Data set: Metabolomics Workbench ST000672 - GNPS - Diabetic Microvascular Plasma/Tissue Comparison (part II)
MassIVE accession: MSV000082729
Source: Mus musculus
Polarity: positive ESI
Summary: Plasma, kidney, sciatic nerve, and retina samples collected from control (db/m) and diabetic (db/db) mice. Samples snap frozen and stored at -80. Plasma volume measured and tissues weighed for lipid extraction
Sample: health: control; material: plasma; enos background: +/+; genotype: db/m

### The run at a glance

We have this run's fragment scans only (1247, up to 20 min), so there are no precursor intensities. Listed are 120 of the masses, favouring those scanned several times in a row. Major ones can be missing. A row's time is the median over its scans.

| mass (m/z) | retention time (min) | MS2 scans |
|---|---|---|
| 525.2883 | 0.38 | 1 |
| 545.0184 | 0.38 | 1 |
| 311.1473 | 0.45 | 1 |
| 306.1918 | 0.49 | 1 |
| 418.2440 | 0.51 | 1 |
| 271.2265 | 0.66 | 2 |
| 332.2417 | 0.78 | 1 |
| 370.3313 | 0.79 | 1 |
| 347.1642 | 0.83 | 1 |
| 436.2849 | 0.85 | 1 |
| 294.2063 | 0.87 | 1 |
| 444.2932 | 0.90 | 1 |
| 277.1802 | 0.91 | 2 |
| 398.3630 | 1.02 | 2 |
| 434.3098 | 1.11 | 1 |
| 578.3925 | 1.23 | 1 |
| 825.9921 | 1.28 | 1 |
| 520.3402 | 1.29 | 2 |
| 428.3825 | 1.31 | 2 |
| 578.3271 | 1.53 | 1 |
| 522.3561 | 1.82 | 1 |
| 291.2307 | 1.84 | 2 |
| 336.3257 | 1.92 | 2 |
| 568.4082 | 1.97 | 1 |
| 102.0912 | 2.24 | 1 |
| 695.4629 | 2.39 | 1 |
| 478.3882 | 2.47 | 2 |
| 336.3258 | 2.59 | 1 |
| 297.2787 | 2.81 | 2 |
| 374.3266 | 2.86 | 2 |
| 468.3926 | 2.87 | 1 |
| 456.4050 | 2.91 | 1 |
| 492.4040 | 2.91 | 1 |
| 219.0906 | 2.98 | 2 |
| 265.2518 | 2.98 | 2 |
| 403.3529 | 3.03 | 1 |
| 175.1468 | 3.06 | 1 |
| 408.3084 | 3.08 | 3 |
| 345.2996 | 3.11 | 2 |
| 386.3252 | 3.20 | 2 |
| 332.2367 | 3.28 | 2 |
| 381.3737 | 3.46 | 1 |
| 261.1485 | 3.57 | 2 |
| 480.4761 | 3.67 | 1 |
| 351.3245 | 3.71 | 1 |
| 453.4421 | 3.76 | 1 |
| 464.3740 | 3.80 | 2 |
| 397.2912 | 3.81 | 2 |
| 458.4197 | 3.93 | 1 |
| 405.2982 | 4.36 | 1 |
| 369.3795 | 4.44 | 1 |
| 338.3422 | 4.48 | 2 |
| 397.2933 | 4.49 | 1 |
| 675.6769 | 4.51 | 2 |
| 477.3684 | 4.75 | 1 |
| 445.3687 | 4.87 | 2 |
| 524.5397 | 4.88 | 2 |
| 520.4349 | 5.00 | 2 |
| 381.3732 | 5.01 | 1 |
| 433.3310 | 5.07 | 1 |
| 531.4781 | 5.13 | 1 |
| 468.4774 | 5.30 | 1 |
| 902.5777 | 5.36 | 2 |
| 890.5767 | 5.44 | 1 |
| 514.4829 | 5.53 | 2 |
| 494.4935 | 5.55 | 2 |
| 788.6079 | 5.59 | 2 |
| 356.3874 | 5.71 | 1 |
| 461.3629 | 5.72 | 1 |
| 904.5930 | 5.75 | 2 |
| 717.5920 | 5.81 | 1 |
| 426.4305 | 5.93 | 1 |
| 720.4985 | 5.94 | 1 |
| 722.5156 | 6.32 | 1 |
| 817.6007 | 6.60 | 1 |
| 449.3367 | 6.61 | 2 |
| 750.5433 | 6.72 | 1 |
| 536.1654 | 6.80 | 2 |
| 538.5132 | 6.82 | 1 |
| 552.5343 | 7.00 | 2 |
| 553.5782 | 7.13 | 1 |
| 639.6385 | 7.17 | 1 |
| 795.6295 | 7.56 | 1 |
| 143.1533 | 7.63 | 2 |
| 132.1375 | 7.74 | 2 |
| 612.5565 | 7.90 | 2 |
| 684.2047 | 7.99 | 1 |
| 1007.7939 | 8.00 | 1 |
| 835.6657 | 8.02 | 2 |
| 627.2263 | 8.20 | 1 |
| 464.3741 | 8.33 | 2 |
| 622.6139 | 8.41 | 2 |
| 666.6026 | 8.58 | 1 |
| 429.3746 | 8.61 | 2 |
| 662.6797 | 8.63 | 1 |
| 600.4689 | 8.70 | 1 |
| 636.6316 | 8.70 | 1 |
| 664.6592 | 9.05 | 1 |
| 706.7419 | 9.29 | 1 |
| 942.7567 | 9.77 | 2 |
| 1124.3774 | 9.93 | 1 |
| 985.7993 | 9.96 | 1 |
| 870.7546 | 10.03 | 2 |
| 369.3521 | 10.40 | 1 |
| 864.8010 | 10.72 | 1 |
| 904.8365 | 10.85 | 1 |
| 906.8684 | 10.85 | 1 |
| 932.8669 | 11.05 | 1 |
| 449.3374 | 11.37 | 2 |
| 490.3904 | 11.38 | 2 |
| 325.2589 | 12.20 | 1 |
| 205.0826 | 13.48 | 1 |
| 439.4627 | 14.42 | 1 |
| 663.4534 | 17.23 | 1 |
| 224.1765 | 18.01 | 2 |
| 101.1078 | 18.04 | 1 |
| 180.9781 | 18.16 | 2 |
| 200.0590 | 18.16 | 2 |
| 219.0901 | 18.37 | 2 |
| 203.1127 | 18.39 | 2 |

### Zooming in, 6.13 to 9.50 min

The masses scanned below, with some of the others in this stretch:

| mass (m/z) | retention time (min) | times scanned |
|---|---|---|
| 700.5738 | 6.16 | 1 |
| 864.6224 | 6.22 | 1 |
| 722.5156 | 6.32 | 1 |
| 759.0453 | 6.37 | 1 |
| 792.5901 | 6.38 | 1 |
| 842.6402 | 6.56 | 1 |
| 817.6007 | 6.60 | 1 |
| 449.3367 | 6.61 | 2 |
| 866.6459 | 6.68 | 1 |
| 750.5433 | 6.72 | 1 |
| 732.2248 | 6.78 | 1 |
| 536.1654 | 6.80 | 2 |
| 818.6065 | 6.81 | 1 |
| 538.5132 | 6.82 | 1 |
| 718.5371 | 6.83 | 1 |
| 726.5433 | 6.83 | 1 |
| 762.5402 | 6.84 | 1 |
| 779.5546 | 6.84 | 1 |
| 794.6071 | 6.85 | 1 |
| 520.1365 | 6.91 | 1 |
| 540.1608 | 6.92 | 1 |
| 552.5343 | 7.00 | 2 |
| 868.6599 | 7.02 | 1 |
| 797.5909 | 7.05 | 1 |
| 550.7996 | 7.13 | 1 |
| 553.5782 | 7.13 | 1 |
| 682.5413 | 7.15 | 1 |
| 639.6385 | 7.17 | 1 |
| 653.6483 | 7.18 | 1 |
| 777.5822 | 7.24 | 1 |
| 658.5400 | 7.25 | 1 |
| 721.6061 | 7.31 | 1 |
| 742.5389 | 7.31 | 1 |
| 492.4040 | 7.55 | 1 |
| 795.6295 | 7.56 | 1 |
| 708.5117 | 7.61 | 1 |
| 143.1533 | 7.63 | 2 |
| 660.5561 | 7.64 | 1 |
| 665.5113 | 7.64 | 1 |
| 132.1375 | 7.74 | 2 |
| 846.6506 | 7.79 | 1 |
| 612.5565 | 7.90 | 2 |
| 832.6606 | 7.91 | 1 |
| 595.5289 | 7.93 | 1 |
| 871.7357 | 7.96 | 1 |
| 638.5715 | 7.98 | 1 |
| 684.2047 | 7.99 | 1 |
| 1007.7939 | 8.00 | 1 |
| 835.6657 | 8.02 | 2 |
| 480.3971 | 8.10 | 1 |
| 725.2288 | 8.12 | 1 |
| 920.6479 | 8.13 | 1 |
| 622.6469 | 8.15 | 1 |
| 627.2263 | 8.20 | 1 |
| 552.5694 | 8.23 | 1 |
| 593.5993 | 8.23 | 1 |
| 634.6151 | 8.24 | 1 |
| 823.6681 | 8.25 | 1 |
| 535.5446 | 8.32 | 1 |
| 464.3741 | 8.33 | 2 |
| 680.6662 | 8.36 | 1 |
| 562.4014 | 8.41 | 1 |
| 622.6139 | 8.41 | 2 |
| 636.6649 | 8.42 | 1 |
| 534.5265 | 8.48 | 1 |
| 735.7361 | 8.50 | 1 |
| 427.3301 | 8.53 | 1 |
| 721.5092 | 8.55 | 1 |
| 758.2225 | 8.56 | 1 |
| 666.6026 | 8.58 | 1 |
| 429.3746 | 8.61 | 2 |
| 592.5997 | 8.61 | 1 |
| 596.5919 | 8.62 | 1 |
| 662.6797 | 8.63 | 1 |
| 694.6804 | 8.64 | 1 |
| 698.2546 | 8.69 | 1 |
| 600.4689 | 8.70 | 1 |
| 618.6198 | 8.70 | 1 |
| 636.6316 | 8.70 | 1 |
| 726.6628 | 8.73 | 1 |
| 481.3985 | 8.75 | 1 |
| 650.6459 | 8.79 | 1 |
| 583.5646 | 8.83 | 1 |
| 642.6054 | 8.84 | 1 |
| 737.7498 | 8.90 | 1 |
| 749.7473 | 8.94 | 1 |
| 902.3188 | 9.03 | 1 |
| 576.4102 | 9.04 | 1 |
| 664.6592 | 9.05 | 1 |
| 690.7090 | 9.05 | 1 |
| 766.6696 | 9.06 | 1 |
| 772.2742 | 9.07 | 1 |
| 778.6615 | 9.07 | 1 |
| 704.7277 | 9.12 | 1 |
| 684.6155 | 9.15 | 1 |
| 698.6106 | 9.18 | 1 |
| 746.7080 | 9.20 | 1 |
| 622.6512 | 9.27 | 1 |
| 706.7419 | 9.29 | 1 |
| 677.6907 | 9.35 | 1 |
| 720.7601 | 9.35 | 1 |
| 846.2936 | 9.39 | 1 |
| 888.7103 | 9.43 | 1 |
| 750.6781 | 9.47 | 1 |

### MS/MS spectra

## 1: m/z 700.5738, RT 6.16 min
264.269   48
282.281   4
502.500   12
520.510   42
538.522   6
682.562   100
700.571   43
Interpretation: hexosylceramide; HexCer 18:1;O2/16:0; C40H77NO8; [M+H]+. Double-bond positions are not determined.
Assigned peaks:
- 264.269 C18H34N+
- 282.281 C18H36NO+
- 502.500 C34H64NO+
- 520.510 C34H66NO2+
- 538.522 C34H68NO3+
- 682.562 C40H76NO7+
- 700.571 C40H78NO8+ (precursor)

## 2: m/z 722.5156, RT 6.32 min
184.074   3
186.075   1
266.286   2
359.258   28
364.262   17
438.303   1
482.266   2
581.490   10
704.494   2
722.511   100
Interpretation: Ion formula C41H73NO7P+; adduct and structure open. Estimated probability 1.00. Likely class: Glycerophospholipids.
Assigned peaks:
- 184.074 C5H15NO4P+
- 266.286 C18H36N+
- 359.258 C23H35O3+
- 364.262 C18H39NO4P+
- 438.303 C21H45NO6P+
- 482.266 C25H41NO6P+
- 722.511 C41H73NO7P+ (precursor)

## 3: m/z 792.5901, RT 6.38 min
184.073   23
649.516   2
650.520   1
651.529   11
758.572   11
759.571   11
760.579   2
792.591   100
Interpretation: [M+H]+ of PC O-38:6, C46H82NO7P (rule-based lipid annotation). Sum composition; the individual chains are not resolved.
Assigned peaks:
- 184.073 C5H15NO4P+
- 792.591 C46H83NO7P+ (precursor)

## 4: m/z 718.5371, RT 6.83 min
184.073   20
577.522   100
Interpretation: Ion formula C39H77NO8P+; adduct and structure open. Estimated probability 1.00. Likely class: Glycerophospholipids.
Assigned peaks:
- 184.073 C5H15NO4P+
- 577.522 C37H69O4+

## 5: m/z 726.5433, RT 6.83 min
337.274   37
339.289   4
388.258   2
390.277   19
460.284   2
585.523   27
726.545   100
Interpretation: Lipid PE O-36:4 (C41H76NO7P, [M+H]+); chains and positions are not fixed. Estimated probability 0.99.
Assigned peaks:
- 337.274 C21H37O3+
- 339.289 C21H39O3+
- 390.277 C20H41NO4P+
- 460.284 C23H43NO6P+
- 585.523 C39H69O3+
- 726.545 C41H77NO7P+ (precursor)

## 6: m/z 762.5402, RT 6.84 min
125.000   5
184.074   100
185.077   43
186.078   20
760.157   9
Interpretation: Level 3: PC O-36:7 | C44H76NO7P | [M+H]+. Only the total of carbons and double bonds is known.
Assigned peaks:
- 125.000 C2H6O4P+
- 184.074 C5H15NO4P+

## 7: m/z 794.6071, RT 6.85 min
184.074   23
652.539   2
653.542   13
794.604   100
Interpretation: Level 3: PC O-38:5 | C46H84NO7P | [M+H]+. Sum composition; the individual chains are not resolved.
Assigned peaks:
- 184.074 C5H15NO4P+
- 794.604 C46H85NO7P+ (precursor)

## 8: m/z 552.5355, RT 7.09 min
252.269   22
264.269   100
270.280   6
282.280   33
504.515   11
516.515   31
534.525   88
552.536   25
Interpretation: [M+H]+ of Cer 18:1;O2/17:0, C35H69NO3 (rule-based lipid annotation).
Assigned peaks:
- 252.269 C17H34N+
- 264.269 C18H34N+
- 270.280 C17H36NO+
- 282.280 C18H36NO+
- 504.515 C34H66NO+
- 516.515 C35H66NO+
- 534.525 C35H68NO2+
- 552.536 C35H70NO3+ (precursor)

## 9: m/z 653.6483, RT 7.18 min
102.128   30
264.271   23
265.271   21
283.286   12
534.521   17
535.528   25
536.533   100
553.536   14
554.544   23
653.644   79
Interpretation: A weak lead: Cer 41:2;O2, C41H79NO3, [M+NH4]+. The selected precursor is its M+2 isotope peak. Estimated probability 0.68.

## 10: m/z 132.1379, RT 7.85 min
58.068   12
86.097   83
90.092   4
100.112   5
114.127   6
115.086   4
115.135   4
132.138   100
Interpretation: Ion C7H18NO+, likely [M+H]+ of C7H17NO; structure open. Estimated probability 0.92. Likely class: Organonitrogen compounds.
Assigned peaks:
- 86.097 C5H12N+
- 90.092 C4H12NO+
- 100.112 C6H14N+
- 114.127 C7H16N+
- 132.138 C7H18NO+ (precursor)

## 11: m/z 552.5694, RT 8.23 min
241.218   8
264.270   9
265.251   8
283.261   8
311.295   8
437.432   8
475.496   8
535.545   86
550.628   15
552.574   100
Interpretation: Best ion formula, uncertain: C36H74NO2+. Estimated probability 0.64.
Assigned peaks:
- 241.218 C15H29O2+
- 264.270 C18H34N+
- 311.295 C20H39O2+
- 535.545 C36H71O2+
- 552.574 C36H74NO2+ (precursor)

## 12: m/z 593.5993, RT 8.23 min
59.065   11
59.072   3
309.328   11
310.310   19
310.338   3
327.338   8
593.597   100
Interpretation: Likely CCCCCCCCCCCCCCCCCC(=O)NCCNC(=O)CCCCCCCCCCCCCCCCC or a close isomer (C38H76N2O2, [M+H]+). Estimated probability 0.72. Likely class: Fatty Acyls.
Assigned peaks:
- 309.328 C20H41N2+
- 310.310 C20H40NO+
- 327.338 C20H43N2O+
- 593.597 C38H77N2O2+ (precursor)

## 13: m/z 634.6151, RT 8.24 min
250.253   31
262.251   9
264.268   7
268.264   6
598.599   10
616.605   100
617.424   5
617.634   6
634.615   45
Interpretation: Ion C41H80NO3+, likely [M+H]+ of C41H79NO3; structure open. Estimated probability 0.97. Likely class: Sphingolipids.
Assigned peaks:
- 250.253 C17H32N+
- 264.268 C18H34N+
- 268.264 C17H34NO+
- 598.599 C41H76NO+
- 616.605 C41H78NO2+
- 634.615 C41H80NO3+ (precursor)

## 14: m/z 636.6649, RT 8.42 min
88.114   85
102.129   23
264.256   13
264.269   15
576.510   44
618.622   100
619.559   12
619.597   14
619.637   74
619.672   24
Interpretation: Best ion formula, uncertain: C42H86NO2+.

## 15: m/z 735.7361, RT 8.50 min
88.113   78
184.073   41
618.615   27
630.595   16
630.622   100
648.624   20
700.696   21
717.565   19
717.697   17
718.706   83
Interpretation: Low-mass fragments fit 88.113 C5H14N+. No formula scored well. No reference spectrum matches.

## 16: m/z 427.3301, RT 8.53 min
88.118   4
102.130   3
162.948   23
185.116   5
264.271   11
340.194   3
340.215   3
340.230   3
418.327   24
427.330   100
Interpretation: No formula scored well. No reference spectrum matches.

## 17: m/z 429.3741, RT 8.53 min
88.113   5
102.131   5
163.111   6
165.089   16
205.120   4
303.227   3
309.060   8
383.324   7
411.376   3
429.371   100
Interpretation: Ion formula C29H49O2+; adduct and structure open. A better scan would help confirm this.

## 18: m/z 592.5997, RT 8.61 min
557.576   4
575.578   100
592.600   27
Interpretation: Mass differences fit NH3 to 575.578. Formula candidates: C39H78NO2+, score 0.20. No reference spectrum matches.

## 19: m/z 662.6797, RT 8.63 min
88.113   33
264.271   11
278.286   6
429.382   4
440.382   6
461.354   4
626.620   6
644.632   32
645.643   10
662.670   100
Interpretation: Low-mass fragments fit 88.113 C5H14N+. No formula scored well. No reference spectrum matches.

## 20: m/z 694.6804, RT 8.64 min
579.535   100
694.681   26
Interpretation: Reads as inorganic or metal-containing ion. Estimated probability 0.80.

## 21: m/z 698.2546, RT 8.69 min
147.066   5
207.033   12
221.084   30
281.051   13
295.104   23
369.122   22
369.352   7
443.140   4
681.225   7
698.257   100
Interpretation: Reads as siloxane background ion. Estimated probability 0.95.

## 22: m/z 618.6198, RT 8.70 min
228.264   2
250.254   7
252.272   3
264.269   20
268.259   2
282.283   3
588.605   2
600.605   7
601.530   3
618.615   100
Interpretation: Ion formula C41H80NO2+; adduct and structure open. Estimated probability 0.98. Likely class: Sphingolipids. A better scan would help confirm this.
Assigned peaks:
- 250.254 C17H32N+
- 264.269 C18H34N+
- 618.615 C41H80NO2+ (precursor)

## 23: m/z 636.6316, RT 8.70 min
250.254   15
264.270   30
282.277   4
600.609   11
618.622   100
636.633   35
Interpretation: ceramide; Cer 41:1;O2; C41H81NO3; [M+H]+. Sum composition; the individual chains are not resolved.
Assigned peaks:
- 250.254 C17H32N+
- 264.270 C18H34N+
- 600.609 C41H78NO+
- 618.622 C41H80NO2+
- 636.633 C41H82NO3+ (precursor)

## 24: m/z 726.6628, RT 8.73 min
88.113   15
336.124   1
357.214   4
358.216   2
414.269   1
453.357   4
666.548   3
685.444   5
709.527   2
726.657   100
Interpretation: Low-mass fragments fit 88.113 C5H14N+. No formula scored well. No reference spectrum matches.

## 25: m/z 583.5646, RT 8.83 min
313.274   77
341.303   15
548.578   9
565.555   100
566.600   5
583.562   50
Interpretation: Ion formula C37H75O4+; adduct and structure open. Estimated probability 1.00. Likely class: Glycerolipids.
Assigned peaks:
- 313.274 C19H37O3+
- 565.555 C37H73O3+
- 583.562 C37H75O4+ (precursor)

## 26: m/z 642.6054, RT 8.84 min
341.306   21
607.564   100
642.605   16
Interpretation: Best ion formula, uncertain: C39H80NO5+.
Assigned peaks:
- 341.306 C21H41O3+
- 607.564 C39H75O4+
- 642.605 C39H80NO5+ (precursor)

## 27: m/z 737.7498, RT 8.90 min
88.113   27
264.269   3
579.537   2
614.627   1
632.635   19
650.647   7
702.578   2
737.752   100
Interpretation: Low-mass fragments fit 88.113 C5H14N+. Formula candidates: C47H97N2O3+, score 0.29. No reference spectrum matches.

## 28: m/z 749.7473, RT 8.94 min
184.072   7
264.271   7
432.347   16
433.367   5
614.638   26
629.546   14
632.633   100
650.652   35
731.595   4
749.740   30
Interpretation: Formula candidates: C48H97N2O3+, score 0.16. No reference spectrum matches.

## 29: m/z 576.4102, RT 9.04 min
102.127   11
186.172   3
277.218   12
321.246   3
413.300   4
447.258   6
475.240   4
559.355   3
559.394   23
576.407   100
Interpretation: Low-mass fragments fit 102.127 C6H16N+. No formula scored well. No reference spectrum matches.

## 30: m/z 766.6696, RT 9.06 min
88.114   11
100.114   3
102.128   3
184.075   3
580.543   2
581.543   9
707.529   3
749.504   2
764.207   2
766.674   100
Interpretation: Low-mass fragments fit 102.128 C6H16N+, 100.114 C6H14N+. No formula scored well. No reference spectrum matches.

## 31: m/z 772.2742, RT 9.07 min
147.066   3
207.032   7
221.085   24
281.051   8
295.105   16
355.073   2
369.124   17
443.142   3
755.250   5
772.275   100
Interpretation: Reads as siloxane background ion. Estimated probability 0.95.

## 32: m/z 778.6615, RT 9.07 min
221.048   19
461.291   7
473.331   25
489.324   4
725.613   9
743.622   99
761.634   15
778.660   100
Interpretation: Mass differences fit NH3 to 761.634, H2O + NH3 to 743.622. No formula scored well. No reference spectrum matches.

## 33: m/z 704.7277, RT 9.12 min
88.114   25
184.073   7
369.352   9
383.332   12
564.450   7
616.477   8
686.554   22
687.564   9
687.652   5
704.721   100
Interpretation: Low-mass fragments fit 88.114 C5H14N+. No formula scored well. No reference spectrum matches.

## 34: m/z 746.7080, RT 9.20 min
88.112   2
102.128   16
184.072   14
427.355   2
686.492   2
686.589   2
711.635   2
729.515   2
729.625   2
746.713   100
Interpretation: Low-mass fragments fit 102.128 C6H16N+, 88.112 C5H14N+. No formula scored well. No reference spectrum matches.

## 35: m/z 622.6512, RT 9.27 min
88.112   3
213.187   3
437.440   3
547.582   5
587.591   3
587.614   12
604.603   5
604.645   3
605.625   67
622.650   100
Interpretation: Best ion formula, uncertain: C41H84NO2+. Estimated probability 0.89.
Assigned peaks:
- 88.112 C5H14N+
- 213.187 C13H25O2+
- 437.440 C29H57O2+
- 547.582 C38H75O+
- 587.614 C41H79O+
- 604.645 C41H82NO+
- 605.625 C41H81O2+
- 622.650 C41H84NO2+ (precursor)

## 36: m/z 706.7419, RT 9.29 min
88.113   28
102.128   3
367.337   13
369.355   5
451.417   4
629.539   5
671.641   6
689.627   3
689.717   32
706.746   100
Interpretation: Mass differences fit NH3 to 689.717. Low-mass fragments fit 102.128 C6H16N+, 88.113 C5H14N+. No formula scored well. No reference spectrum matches.

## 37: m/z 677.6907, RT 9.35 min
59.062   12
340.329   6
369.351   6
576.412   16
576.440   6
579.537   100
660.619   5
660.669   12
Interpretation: Best ion formula, uncertain: C44H89N2O2+. This ion alone may not settle the call.

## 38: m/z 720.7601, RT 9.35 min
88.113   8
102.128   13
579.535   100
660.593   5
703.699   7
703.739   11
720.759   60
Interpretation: Mass differences fit NH3 to 703.739. Low-mass fragments fit 102.128 C6H16N+, 88.113 C5H14N+. No formula scored well. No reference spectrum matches.

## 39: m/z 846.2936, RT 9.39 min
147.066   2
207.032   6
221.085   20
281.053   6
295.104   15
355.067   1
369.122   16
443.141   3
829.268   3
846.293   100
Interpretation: Reads as siloxane background ion. Estimated probability 0.95.

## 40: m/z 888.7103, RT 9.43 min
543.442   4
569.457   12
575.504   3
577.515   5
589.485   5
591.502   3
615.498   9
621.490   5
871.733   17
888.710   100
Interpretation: Level 3: TG 54:10 | C57H90O6 | [M+NH4]+. Sum composition; the individual chains are not resolved.
Assigned peaks:
- 543.442 C35H59O4+
- 569.457 C37H61O4+
- 575.504 C37H67O4+
- 589.485 C37H65O5+
- 591.502 C37H67O5+
- 615.498 C39H67O5+
- 621.490 C41H65O4+
- 888.710 C57H94NO6+ (precursor)

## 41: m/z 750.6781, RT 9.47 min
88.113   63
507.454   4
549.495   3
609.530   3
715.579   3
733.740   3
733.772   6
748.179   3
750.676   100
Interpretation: Low-mass fragments fit 88.113 C5H14N+. Formula candidates: C50H88NO3+, score 0.38. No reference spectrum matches.

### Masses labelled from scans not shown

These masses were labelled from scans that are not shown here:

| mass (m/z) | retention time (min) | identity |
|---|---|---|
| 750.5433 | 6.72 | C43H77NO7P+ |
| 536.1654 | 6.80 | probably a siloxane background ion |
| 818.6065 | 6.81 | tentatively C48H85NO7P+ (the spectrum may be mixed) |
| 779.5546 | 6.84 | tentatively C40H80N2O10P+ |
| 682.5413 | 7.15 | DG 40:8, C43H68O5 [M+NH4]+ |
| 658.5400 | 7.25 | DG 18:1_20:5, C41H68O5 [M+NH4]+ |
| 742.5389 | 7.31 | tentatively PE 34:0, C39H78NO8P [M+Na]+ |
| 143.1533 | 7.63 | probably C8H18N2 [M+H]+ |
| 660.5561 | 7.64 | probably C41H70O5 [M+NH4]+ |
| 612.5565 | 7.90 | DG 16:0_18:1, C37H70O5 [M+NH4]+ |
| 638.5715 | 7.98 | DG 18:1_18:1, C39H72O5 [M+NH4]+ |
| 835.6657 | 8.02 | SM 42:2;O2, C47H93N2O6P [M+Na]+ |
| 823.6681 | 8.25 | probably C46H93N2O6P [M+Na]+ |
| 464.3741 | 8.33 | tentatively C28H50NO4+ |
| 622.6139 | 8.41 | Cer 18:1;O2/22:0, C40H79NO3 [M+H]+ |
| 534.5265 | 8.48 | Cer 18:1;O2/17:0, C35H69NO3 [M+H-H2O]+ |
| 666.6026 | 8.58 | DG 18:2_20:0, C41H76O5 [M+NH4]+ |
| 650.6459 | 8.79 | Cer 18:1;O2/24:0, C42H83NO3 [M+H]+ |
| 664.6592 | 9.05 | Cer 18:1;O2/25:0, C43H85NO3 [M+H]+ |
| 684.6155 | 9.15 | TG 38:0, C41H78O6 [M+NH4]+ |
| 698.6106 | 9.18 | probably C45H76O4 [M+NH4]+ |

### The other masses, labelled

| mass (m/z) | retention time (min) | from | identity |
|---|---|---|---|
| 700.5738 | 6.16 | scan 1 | HexCer 18:1;O2/16:0, C40H77NO8 [M+H]+ |
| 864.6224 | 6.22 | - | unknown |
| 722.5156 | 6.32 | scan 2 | C41H73NO7P+ |
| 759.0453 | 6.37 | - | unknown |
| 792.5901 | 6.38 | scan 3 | PC O-38:6, C46H82NO7P [M+H]+ |
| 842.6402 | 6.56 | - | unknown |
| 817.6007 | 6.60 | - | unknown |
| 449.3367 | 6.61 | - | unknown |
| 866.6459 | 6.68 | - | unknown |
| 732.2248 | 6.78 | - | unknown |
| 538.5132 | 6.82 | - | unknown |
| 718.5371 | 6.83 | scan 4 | C39H77NO8P+ |
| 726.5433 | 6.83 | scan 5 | PE O-36:4, C41H76NO7P [M+H]+ |
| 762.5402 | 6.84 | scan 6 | PC O-36:7, C44H76NO7P [M+H]+ |
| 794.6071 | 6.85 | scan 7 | PC O-38:5, C46H84NO7P [M+H]+ |
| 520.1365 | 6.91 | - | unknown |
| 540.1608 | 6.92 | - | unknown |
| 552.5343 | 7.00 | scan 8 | Cer 18:1;O2/17:0, C35H69NO3 [M+H]+ |
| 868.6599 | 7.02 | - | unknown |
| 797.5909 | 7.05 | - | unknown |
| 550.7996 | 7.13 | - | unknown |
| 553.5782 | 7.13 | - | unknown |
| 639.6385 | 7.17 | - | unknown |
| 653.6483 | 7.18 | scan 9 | perhaps an isotope peak of C41H83N2O3+ |
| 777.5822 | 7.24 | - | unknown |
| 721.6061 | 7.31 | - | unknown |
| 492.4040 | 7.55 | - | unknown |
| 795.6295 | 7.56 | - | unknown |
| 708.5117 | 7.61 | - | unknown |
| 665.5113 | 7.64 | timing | probably [M+Na]+ of the molecule that gives 660.5561 (C41H70O5) |
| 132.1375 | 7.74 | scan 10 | probably C7H17NO [M+H]+ |
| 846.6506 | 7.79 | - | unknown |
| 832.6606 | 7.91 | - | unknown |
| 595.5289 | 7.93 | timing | probably [M+H]+ of the molecule that gives 612.5565 (DG 16:0_18:1) |
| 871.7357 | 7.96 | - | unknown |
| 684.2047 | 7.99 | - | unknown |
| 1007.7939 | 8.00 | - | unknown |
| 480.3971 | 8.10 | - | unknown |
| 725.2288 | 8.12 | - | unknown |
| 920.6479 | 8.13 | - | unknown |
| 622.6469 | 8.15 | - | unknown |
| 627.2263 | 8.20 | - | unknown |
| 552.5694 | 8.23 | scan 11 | tentatively C36H74NO2+ |
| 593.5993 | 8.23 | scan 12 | likely CCCCCCCCCCCCCCCCCC(=O)NCCNC(=O)CCCCCCCCCCCCCCCCC or an isomer, C38H76N2O2 [M+H]+, usually a lab contaminant |
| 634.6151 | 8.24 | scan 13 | probably C41H79NO3 [M+H]+ |
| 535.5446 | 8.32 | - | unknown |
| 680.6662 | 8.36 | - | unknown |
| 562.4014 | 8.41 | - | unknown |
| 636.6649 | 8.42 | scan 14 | tentatively C42H86NO2+ |
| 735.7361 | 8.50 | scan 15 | unknown |
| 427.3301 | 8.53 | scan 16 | unknown |
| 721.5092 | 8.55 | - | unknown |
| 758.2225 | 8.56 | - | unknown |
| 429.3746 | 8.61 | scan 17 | probably C29H49O2+ |
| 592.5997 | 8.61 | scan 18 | unknown |
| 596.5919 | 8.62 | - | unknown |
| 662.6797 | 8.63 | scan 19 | unknown |
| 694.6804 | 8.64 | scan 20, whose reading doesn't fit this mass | unknown |
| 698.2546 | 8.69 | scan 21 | probably a siloxane background ion |
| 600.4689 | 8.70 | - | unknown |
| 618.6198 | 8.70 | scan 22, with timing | probably [M+H-H2O]+ of the molecule that gives 636.6316 (Cer 41:1;O2) |
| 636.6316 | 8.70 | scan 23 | Cer 41:1;O2, C41H81NO3 [M+H]+ |
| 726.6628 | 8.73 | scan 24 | unknown |
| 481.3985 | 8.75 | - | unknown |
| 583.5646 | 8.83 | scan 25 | C37H75O4+ |
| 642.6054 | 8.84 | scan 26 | tentatively C39H80NO5+ |
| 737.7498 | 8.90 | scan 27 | unknown |
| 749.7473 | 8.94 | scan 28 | unknown |
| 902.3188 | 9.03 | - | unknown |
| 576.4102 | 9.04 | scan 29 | unknown |
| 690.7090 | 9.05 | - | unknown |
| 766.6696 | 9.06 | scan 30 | unknown |
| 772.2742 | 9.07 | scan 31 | probably a siloxane background ion |
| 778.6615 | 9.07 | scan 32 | unknown |
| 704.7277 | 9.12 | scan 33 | unknown |
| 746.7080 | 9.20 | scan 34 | unknown |
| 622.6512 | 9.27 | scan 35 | tentatively C41H84NO2+ |
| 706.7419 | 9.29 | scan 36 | unknown |
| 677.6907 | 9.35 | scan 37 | tentatively C44H89N2O2+ |
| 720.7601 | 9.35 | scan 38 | unknown |
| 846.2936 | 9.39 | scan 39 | probably a siloxane background ion |
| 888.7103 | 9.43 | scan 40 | TG 54:10, C57H90O6 [M+NH4]+ |
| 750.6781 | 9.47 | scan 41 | unknown |

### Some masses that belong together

- At 7.64 min, 2 masses probably come from one molecule, C41H70O5: 660.5561 [M+NH4]+ and 665.5113 [M+Na]+.
- At 7.90 min, 2 masses probably come from one molecule, DG 16:0_18:1 (C37H70O5): 612.5565 [M+NH4]+ and 595.5289 [M+H]+.
- At 8.70 min, 2 masses probably come from one molecule, Cer 41:1;O2 (C41H81NO3): 636.6316 [M+H]+ and 618.6198 [M+H-H2O]+.